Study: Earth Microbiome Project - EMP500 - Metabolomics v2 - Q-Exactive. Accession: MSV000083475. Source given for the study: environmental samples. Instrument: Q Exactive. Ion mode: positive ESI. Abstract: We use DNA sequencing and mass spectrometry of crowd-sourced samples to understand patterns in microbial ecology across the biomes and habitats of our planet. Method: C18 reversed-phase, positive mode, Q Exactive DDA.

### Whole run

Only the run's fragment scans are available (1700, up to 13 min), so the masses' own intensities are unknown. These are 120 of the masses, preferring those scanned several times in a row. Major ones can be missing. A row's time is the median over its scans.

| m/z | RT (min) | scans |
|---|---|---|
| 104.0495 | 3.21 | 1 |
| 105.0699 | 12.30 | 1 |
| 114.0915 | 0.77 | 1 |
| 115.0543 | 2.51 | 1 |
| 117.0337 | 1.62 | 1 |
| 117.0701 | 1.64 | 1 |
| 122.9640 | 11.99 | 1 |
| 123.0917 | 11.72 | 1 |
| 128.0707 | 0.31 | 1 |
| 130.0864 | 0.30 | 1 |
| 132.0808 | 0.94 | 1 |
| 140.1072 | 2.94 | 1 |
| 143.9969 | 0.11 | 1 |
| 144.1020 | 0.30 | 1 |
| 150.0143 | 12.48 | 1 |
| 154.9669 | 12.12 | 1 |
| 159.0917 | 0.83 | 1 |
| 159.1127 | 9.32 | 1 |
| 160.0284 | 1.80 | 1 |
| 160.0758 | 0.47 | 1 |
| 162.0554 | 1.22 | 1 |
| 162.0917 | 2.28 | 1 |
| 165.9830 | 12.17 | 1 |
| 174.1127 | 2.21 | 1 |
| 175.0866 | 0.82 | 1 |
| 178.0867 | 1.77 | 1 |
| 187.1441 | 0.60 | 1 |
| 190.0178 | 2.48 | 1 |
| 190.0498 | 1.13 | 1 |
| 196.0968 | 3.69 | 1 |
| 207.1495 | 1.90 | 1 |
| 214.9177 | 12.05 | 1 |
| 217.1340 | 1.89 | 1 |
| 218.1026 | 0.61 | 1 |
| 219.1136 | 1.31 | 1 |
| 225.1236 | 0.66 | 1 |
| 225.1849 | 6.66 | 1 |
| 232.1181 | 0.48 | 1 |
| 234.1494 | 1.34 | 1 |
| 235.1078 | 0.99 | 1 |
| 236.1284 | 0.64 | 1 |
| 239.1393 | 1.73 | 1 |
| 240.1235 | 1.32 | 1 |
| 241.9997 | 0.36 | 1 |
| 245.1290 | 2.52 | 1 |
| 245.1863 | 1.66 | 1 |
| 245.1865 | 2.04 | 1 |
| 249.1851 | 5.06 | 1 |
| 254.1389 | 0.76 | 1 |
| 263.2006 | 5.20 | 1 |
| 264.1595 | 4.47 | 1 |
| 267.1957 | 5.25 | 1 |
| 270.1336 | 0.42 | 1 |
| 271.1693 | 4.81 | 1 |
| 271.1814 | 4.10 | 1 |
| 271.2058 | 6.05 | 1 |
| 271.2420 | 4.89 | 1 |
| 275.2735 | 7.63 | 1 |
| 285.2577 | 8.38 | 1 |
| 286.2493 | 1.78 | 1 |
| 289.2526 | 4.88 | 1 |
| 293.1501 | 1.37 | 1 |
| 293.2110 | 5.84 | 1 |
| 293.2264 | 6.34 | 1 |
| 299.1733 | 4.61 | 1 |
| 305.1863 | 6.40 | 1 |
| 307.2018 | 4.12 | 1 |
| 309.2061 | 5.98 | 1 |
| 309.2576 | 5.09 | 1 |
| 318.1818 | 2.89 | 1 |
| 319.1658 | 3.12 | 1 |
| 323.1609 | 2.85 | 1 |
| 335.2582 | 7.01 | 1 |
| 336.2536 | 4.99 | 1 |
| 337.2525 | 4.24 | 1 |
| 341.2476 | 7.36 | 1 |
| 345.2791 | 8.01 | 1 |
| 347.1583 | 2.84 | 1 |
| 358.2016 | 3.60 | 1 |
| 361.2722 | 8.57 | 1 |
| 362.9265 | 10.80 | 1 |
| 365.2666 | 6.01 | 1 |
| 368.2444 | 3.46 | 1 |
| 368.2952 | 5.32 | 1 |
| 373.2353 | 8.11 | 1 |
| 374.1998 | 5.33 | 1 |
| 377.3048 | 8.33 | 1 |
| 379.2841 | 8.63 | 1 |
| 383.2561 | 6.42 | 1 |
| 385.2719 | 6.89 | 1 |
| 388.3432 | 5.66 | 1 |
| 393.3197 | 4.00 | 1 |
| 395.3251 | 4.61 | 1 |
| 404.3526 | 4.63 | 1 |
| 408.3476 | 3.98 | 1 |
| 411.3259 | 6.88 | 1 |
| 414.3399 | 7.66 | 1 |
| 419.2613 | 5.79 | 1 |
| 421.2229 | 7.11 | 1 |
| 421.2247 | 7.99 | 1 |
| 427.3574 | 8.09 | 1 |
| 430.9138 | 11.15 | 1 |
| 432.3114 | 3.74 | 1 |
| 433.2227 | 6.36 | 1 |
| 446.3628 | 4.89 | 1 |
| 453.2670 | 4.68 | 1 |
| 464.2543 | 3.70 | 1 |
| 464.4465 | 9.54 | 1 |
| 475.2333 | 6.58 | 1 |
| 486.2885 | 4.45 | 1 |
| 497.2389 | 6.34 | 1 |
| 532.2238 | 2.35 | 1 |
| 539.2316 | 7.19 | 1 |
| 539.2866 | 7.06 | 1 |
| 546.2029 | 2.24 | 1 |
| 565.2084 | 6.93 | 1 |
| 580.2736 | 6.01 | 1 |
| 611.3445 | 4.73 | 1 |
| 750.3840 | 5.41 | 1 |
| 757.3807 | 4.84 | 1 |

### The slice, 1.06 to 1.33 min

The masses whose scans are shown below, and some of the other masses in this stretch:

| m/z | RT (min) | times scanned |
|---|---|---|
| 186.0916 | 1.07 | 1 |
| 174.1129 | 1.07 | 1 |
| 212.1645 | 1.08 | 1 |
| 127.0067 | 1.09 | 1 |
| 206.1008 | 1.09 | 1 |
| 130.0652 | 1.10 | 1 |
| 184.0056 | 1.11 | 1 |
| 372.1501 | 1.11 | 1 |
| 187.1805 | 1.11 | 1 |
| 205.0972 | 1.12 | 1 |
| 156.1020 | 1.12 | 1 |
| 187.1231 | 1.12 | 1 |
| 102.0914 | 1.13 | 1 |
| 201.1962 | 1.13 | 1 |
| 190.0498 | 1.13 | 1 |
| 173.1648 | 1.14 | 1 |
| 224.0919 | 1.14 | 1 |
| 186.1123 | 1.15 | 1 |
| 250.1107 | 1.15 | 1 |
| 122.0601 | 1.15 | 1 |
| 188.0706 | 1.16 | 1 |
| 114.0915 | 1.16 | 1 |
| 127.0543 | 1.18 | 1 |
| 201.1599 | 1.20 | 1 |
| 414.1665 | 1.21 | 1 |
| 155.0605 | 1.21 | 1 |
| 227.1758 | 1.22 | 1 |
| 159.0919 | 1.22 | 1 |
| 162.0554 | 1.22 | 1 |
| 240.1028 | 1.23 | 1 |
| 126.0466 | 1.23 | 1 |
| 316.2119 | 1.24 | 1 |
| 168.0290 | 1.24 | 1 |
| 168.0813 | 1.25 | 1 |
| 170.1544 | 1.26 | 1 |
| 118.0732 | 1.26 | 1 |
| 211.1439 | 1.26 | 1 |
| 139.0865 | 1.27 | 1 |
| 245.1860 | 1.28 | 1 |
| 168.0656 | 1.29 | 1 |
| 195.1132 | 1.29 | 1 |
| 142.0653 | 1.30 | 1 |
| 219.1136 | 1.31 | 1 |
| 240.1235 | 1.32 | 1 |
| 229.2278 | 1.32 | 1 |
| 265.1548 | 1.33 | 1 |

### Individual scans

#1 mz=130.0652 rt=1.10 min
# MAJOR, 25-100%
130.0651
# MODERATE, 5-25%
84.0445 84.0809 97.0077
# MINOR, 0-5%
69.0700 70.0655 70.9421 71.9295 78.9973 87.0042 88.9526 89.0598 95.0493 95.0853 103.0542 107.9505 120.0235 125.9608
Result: Ion formula probably C9H8N+.

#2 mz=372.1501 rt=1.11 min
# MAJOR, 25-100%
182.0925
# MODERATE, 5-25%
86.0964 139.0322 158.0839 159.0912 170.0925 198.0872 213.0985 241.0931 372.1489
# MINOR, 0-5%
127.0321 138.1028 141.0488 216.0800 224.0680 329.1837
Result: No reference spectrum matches. No confident formula. Fragments with one fitting formula: 170.0925 C7H12N3O2+, 86.0964 C5H12N+.

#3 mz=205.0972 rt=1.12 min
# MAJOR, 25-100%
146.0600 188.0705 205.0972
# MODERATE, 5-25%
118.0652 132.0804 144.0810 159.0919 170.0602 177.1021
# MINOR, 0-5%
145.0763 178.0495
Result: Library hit: Tryptophan; C11H12N2O2; [M+H]+; NC(Cc1c[nH]c2ccccc12)C(=O)O. The spectrum does not separate it from O=C(O)CNCc1c[nH]c2ccccc12.
Assigned peaks: 205.0972 C11H13N2O2+ (precursor) | 188.0705 C11H10NO2+ (NH3 lost) | 170.0602 C11H8NO+ (H2O + NH3 lost) | 159.0919 C10H11N2+ (CH2O2 lost) | 146.0600 C9H8NO+ (C2H5NO lost) | 144.0810 C10H10N+ (CH3NO2 lost) | 132.0804 C9H10N+ (C2H3NO2 lost) | 118.0652 C8H8N+ (C3H5NO2 lost)

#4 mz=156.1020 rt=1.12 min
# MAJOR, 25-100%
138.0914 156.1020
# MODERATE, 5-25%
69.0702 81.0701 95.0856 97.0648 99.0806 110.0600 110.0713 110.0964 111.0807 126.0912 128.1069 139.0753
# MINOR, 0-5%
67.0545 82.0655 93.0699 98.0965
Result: Ion formula C8H14NO2+; adduct and structure open. Confidence 0.99.
Assigned peaks: 156.1020 C8H14NO2+ (precursor) | 139.0753 C8H11O2+ (NH3 lost) | 138.0914 C8H12NO+ (H2O lost) | 128.1069 C7H14NO+ (CO lost) | 126.0912 C7H12NO+ (CH2O lost) | 111.0807 C7H11O+ (CH3NO lost) | 110.0964 C7H12N+ (CH2O2 lost) | 110.0600 C6H8NO+ (C2H6O lost) | 99.0806 C6H11O+ (C2H3NO lost) | 98.0965 C6H12N+ (C2H2O2 lost) | 97.0648 C6H9O+ (C2H5NO lost) | 95.0856 C7H11+ (CH3NO2 lost) | 93.0699 C7H9+ (CH5NO2 lost) | 82.0655 C5H8N+ (C3H6O2 lost) | 81.0701 C6H9+ (C2H5NO2 lost) | 69.0702 C5H9+ (C3H5NO2 lost) | 67.0545 C5H7+ (C3H7NO2 lost)

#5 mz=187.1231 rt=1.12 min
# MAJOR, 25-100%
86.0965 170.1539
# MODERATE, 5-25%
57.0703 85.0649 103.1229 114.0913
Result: Ion formula probably C12H15N2+.

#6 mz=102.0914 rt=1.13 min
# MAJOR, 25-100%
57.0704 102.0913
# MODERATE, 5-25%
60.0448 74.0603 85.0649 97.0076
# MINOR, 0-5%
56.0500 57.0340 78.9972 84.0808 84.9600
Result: Ion formula C5H12NO+; adduct and structure open. Confidence 1.00.
Assigned peaks: 102.0913 C5H12NO+ (precursor) | 85.0649 C5H9O+ (NH3 lost) | 84.0808 C5H10N+ (H2O lost) | 74.0603 C3H8NO+ (C2H4 lost) | 60.0448 C2H6NO+ (C3H6 lost) | 57.0704 C4H9+ (CH3NO lost) | 57.0340 C3H5O+ (C2H7N lost) | 56.0500 C3H6N+ (C2H6O lost)

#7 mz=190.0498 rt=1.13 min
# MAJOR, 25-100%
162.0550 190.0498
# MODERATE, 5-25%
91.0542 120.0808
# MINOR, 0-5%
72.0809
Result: C10H8NO3+; most likely C10H7NO3 as [M+H]+. No structure assigned. Confidence 0.86.
Structure candidates for C10H7NO3 [M+H]+, most likely first: Kynurenic acid, O=C(O)c1cc(=O)c2ccccc2[nH]1: 0.45 | 8-hydroxy-2-quinolinecarboxylic acid, O=C(O)c1ccc2cccc(O)c2n1: 0.05 | not listed: 0.50
Assigned peaks: 190.0498 C10H8NO3+ (precursor) | 162.0550 C9H8NO2+ (CO lost) | 91.0542 C7H7+ (C3HNO3 lost)

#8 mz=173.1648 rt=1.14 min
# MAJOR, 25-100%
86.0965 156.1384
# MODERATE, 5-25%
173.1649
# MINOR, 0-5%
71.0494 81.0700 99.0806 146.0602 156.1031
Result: C9H21N2O+; most likely C9H20N2O as [M+H]+. No structure assigned. Confidence 0.97.
Assigned peaks: 173.1649 C9H21N2O+ (precursor) | 156.1384 C9H18NO+ (NH3 lost) | 99.0806 C6H11O+ (C3H10N2 lost) | 86.0965 C5H12N+ (C4H9NO lost) | 71.0494 C4H7O+

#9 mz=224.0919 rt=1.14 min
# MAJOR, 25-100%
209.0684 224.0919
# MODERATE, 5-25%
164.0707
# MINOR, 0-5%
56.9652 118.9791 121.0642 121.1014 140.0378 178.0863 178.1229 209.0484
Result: C11H14NO4+; most likely C11H13NO4 as [M+H]+. No structure assigned. Confidence 0.73.
Structure candidates, most likely first: Eugenin, COc1cc(O)c2c(=O)cc(C)oc2c1 as [M+NH4]+: 0.14 | COC1=Cc2c1n(CC(O)O)cc(C)c2=O as [M+H]+: 0.13 | not listed: 0.73
Assigned peaks: 224.0919 C11H14NO4+ (precursor) | 209.0684 C10H11NO4+• | 178.0863 C10H12NO2+ (CH2O2 lost) | 164.0707 C9H10NO2+ (C2H4O2 lost)

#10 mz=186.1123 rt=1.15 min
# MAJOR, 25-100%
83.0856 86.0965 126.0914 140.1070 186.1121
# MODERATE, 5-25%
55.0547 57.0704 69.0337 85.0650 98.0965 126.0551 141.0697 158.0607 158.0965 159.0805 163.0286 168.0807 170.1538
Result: C9H16NO3+; most likely C9H15NO3 as [M+H]+. No structure assigned. Confidence 0.81.
Assigned peaks: 186.1121 C9H16NO3+ (precursor) | 140.1070 C8H14NO+ (CH2O2 lost) | 126.0914 C7H12NO+ (C2H4O2 lost) | 126.0551 C6H8NO2+ (C3H8O lost) | 98.0965 C6H12N+ (C3H4O3 lost) | 86.0965 C5H12N+ | 85.0650 C5H9O+ | 83.0856 C6H11+ | 69.0337 C4H5O+ | 57.0704 C4H9+ | 55.0547 C4H7+

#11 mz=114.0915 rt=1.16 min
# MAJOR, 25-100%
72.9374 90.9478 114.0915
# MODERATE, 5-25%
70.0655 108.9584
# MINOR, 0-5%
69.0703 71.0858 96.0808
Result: Ion formula probably C6H12NO+. Much of the strong signal is not assigned to this ion.

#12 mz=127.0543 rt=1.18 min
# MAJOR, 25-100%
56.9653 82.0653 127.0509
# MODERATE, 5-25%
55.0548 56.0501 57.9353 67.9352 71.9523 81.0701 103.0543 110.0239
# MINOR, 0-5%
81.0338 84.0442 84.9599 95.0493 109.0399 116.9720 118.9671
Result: Probably not a sample metabolite as such: calcium adduct ion, CaC4H11N2+. Confidence 0.62.

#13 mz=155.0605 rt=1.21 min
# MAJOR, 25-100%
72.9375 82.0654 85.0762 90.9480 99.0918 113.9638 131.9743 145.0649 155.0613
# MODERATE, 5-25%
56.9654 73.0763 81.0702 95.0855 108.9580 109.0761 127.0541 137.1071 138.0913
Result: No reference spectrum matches. No confident formula. Fragments with one fitting formula: 127.0541 C10H7+, 95.0855 C7H11+.

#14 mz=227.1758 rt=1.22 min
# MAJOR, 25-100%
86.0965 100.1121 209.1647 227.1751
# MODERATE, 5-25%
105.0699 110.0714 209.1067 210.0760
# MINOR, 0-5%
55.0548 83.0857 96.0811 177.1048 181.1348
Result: Ion formula C12H23N2O2+; adduct and structure open. Confidence 0.99.
Assigned peaks: 227.1751 C12H23N2O2+ (precursor) | 209.1647 C12H21N2O+ (H2O lost) | 105.0699 C8H9+ | 100.1121 C6H14N+ | 96.0811 C6H10N+ | 86.0965 C5H12N+

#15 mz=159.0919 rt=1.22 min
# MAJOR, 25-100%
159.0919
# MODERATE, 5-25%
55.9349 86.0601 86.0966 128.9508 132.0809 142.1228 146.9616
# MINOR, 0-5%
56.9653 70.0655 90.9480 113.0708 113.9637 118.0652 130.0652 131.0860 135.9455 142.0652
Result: Ion formula C10H11N2+; adduct and structure open. A better scan would help confirm this.

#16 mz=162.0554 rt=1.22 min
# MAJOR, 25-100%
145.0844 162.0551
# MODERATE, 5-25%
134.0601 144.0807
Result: Ion formula C9H8NO2+; adduct and structure open. Much of the strong signal is not assigned to this ion.

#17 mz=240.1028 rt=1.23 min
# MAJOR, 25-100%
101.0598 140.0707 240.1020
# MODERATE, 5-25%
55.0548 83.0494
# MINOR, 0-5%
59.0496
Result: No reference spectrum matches. Tentative formulas, best first: C15H14NO2+, score 0.59. Top candidate: [M+H]+ of C15H13NO2. If C15H14NO2+: peaks explained: 140.0707 C7H10NO2+, 101.0598 C5H9O2+, 83.0494 C5H7O+, 55.0548 C4H7+.

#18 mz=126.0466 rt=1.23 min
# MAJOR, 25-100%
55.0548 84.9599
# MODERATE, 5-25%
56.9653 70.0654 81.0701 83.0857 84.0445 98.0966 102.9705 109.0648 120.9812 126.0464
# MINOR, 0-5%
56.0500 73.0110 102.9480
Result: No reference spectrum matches. No confident formula.

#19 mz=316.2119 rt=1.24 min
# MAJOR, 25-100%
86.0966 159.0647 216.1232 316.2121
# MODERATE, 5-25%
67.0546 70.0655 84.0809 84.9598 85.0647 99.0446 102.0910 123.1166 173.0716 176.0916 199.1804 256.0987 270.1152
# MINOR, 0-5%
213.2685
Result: Tentatively COC(=O)CCC(=O)OCCN1C(C)(C)CC(O)CC1(C)C (C16H29NO5, [M+H]+). Confidence 0.57. Likely class: Fatty Acyls.
Structure candidates for C16H29NO5 [M+H]+, most likely first: COC(=O)CCC(=O)OCCN1C(C)(C)CC(O)CC1(C)C: 0.57 | C=C(CC(=O)OC)OOCCN1C(C)(C)CC(O)CC1(C)C: 0.04 | not listed: 0.39
Assigned peaks: 316.2121 C16H30NO5+ (precursor) | 216.1232 C10H18NO4+ | 176.0916 C7H14NO4+ | 159.0647 C7H11O4+ | 123.1166 C9H15+ | 102.0910 C5H12NO+ | 99.0446 C5H7O2+ | 86.0966 C5H12N+ | 85.0647 C5H9O+ | 84.0809 C5H10N+ | 70.0655 C4H8N+ | 67.0546 C5H7+

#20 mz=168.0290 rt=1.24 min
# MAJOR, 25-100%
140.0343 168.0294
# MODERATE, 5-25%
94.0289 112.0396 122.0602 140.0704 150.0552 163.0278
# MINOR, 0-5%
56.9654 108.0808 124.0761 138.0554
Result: Ion formula probably C7H6NO4+. The call may need more than this one scan. Confidence 0.75.
Structure candidates for C7H5NO4 [M+H]+, most likely first: 2,6-Pyridinedicarboxylic acid, O=C(O)c1cccc(C(=O)O)n1: 0.33 | 6-formyl-5-hydroxypyridine-2-carboxylic acid, O=Cc1nc(C(=O)O)ccc1O: 0.03 | not listed: 0.64
Assigned peaks: 168.0294 C7H6NO4+ (precursor) | 140.0343 C6H6NO3+ (CO lost) | 112.0396 C5H6NO2+ (C2O2 lost) | 94.0289 C5H4NO+ (C2H2O3 lost)

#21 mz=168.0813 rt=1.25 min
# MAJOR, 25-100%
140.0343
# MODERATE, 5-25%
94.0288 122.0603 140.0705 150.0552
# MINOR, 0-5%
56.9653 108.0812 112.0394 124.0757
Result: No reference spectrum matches. No confident formula.

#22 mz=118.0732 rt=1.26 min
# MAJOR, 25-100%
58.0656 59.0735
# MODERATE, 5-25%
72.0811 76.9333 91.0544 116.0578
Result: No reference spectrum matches. No confident formula. Fragments with one fitting formula: 72.0811 C4H10N+, 58.0656 C3H8N+.

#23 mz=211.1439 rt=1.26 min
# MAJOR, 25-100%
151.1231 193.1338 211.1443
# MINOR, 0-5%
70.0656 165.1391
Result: C11H19N2O2+; most likely C11H18N2O2 as [M+H]+. No structure assigned. Confidence 0.72.
Assigned peaks: 211.1443 C11H19N2O2+ (precursor) | 193.1338 C11H17N2O+ (H2O lost) | 165.1391 C10H17N2+ (CH2O2 lost) | 151.1231 C9H15N2+ (C2H4O2 lost)

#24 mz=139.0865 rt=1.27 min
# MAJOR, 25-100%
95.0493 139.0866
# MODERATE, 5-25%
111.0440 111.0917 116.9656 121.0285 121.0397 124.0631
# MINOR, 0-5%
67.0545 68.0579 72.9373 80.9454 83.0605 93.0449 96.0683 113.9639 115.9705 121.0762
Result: C7H11N2O+; most likely C7H10N2O as [M+H]+. No structure assigned. Confidence 0.83.
Structure candidates for C7H10N2O [M+H]+, most likely first: 2,4-Diaminoanisole, COc1ccc(N)cc1N: 0.10 | 2-ethyl-3-methoxypyrazine, CCc1nccnc1OC: 0.03 | 3-(hydrazinylmethyl)phenol, NNCc1cccc(O)c1: 0.03 | not listed: 0.84
Assigned peaks: 139.0866 C7H11N2O+ (precursor) | 124.0631 C6H8N2O+• | 121.0762 C7H9N2+ (H2O lost) | 111.0917 C6H11N2+ (CO lost) | 95.0493 C6H7O+ (CH4N2 lost) | 93.0449 C5H5N2+ (C2H6O lost) | 83.0605 C4H7N2+ (C3H4O lost) | 67.0545 C5H7+ (C2H4N2O lost)

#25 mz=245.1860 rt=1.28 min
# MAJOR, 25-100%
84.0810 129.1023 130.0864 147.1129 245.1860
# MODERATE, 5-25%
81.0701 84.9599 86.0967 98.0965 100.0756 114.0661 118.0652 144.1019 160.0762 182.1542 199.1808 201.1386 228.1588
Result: Tentatively 6-amino-2-(hexanoylamino)hexanoic acid, CCCCCC(=O)NC(CCCCN)C(=O)O (C12H24N2O3, [M+H]+). Confidence 0.60.
Structure candidates for C12H24N2O3 [M+H]+, most likely first: 6-amino-2-(hexanoylamino)hexanoic acid, CCCCCC(=O)NC(CCCCN)C(=O)O: 0.60 | 2-amino-6-(hexanoylamino)hexanoic acid, CCCCCC(=O)NCCCCC(N)C(=O)O: 0.05 | not listed: 0.35
Assigned peaks: 245.1860 C12H25N2O3+ (precursor) | 228.1588 C12H22NO3+ (NH3 lost) | 199.1808 C11H23N2O+ (CH2O2 lost) | 182.1542 C11H20NO+ (CH5NO2 lost) | 147.1129 C6H15N2O2+ (C6H10O lost) | 144.1019 C7H14NO2+ | 130.0864 C6H12NO2+ | 129.1023 C6H13N2O+ | 118.0652 C8H8N+ | 100.0756 C5H10NO+ | 98.0965 C6H12N+ | 86.0967 C5H12N+ | 84.0810 C5H10N+ | 81.0701 C6H9+

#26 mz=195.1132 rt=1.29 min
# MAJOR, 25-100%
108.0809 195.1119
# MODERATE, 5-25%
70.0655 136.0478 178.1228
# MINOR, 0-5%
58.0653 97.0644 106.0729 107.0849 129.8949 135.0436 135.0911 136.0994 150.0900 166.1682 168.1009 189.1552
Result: Ion formula probably C10H15N2O2+. Confidence 0.55.
Assigned peaks: 195.1119 C10H15N2O2+ (precursor) | 135.0911 C8H11N2+ (C2H4O2 lost) | 135.0436 C8H7O2+ (C2H8N2 lost) | 108.0809 C7H10N+ (C3H5NO2 lost) | 107.0849 C8H11+ (C2H4N2O2 lost) | 97.0644 C6H9O+ (C4H6N2O lost) | 70.0655 C4H8N+ | 58.0653 C3H8N+

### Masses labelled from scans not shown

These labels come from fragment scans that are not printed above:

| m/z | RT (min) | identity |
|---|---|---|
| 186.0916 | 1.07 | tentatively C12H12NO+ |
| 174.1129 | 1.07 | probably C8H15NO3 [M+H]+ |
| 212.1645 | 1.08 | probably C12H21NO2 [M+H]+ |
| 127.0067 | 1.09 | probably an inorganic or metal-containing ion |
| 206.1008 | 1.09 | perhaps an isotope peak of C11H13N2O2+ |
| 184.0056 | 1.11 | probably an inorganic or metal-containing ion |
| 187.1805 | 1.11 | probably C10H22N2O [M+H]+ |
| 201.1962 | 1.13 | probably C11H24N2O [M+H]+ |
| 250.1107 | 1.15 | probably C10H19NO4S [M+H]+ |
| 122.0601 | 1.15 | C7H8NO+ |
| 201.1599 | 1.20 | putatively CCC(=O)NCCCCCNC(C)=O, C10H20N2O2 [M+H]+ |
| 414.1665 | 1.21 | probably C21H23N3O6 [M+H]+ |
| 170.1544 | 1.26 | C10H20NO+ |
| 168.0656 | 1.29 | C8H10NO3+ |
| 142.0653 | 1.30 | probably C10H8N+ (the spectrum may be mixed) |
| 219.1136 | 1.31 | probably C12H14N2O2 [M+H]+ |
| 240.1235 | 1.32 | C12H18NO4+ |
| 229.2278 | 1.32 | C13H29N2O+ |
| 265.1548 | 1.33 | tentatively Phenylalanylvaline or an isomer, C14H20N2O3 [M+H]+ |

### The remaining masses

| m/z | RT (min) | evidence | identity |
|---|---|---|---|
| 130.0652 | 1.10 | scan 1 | tentatively C9H8N+ |
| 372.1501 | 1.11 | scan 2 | unknown |
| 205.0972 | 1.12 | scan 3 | putatively Tryptophan or an isomer, C11H12N2O2 [M+H]+ |
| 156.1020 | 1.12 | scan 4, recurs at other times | C8H14NO2+ (perhaps background, or a peak's tail) |
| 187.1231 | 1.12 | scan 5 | tentatively C12H15N2+ |
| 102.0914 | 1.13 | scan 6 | C5H12NO+ |
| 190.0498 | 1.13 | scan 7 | probably C10H7NO3 [M+H]+ |
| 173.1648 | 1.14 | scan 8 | probably C9H20N2O [M+H]+ |
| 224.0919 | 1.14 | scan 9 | probably C11H13NO4 [M+H]+ |
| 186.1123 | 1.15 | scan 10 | probably C9H15NO3 [M+H]+ |
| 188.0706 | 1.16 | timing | probably [M+H-NH3]+ of the molecule that gives 205.0972 (putatively Tryptophan or an isomer) |
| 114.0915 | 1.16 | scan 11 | tentatively C6H12NO+ (the spectrum may be mixed) |
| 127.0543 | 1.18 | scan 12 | probably a calcium adduct ion |
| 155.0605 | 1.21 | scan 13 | unknown |
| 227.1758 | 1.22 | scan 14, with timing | probably [M+H-H2O]+ of the molecule that gives 245.1860 (tentatively 6-amino-2-(hexanoylamino)hexanoic acid) |
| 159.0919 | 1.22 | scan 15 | probably C10H11N2+ |
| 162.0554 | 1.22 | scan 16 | probably C9H8NO2+ (the spectrum may be mixed) |
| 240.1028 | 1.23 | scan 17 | unknown |
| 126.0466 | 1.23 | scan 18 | unknown |
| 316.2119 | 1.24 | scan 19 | tentatively COC(=O)CCC(=O)OCCN1C(C)(C)CC(O)CC1(C)C, C16H29NO5 [M+H]+, usually a lab contaminant |
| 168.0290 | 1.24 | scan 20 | tentatively C7H6NO4+ |
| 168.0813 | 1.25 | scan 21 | unknown |
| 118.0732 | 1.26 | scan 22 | unknown |
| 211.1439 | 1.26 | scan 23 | probably C11H18N2O2 [M+H]+ |
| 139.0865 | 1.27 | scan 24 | probably C7H10N2O [M+H]+ |
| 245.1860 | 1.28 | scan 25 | tentatively 6-amino-2-(hexanoylamino)hexanoic acid, C12H24N2O3 [M+H]+ |
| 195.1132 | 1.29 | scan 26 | tentatively C10H15N2O2+ |

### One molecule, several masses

- At 1.12 min, 2 masses probably come from one molecule, putatively Tryptophan or an isomer (C11H12N2O2): 205.0972 [M+H]+ and 188.0706 [M+H-NH3]+.
- At 1.28 min, 2 masses probably come from one molecule, tentatively 6-amino-2-(hexanoylamino)hexanoic acid (C12H24N2O3): 245.1860 [M+H]+ and 227.1758 [M+H-H2O]+.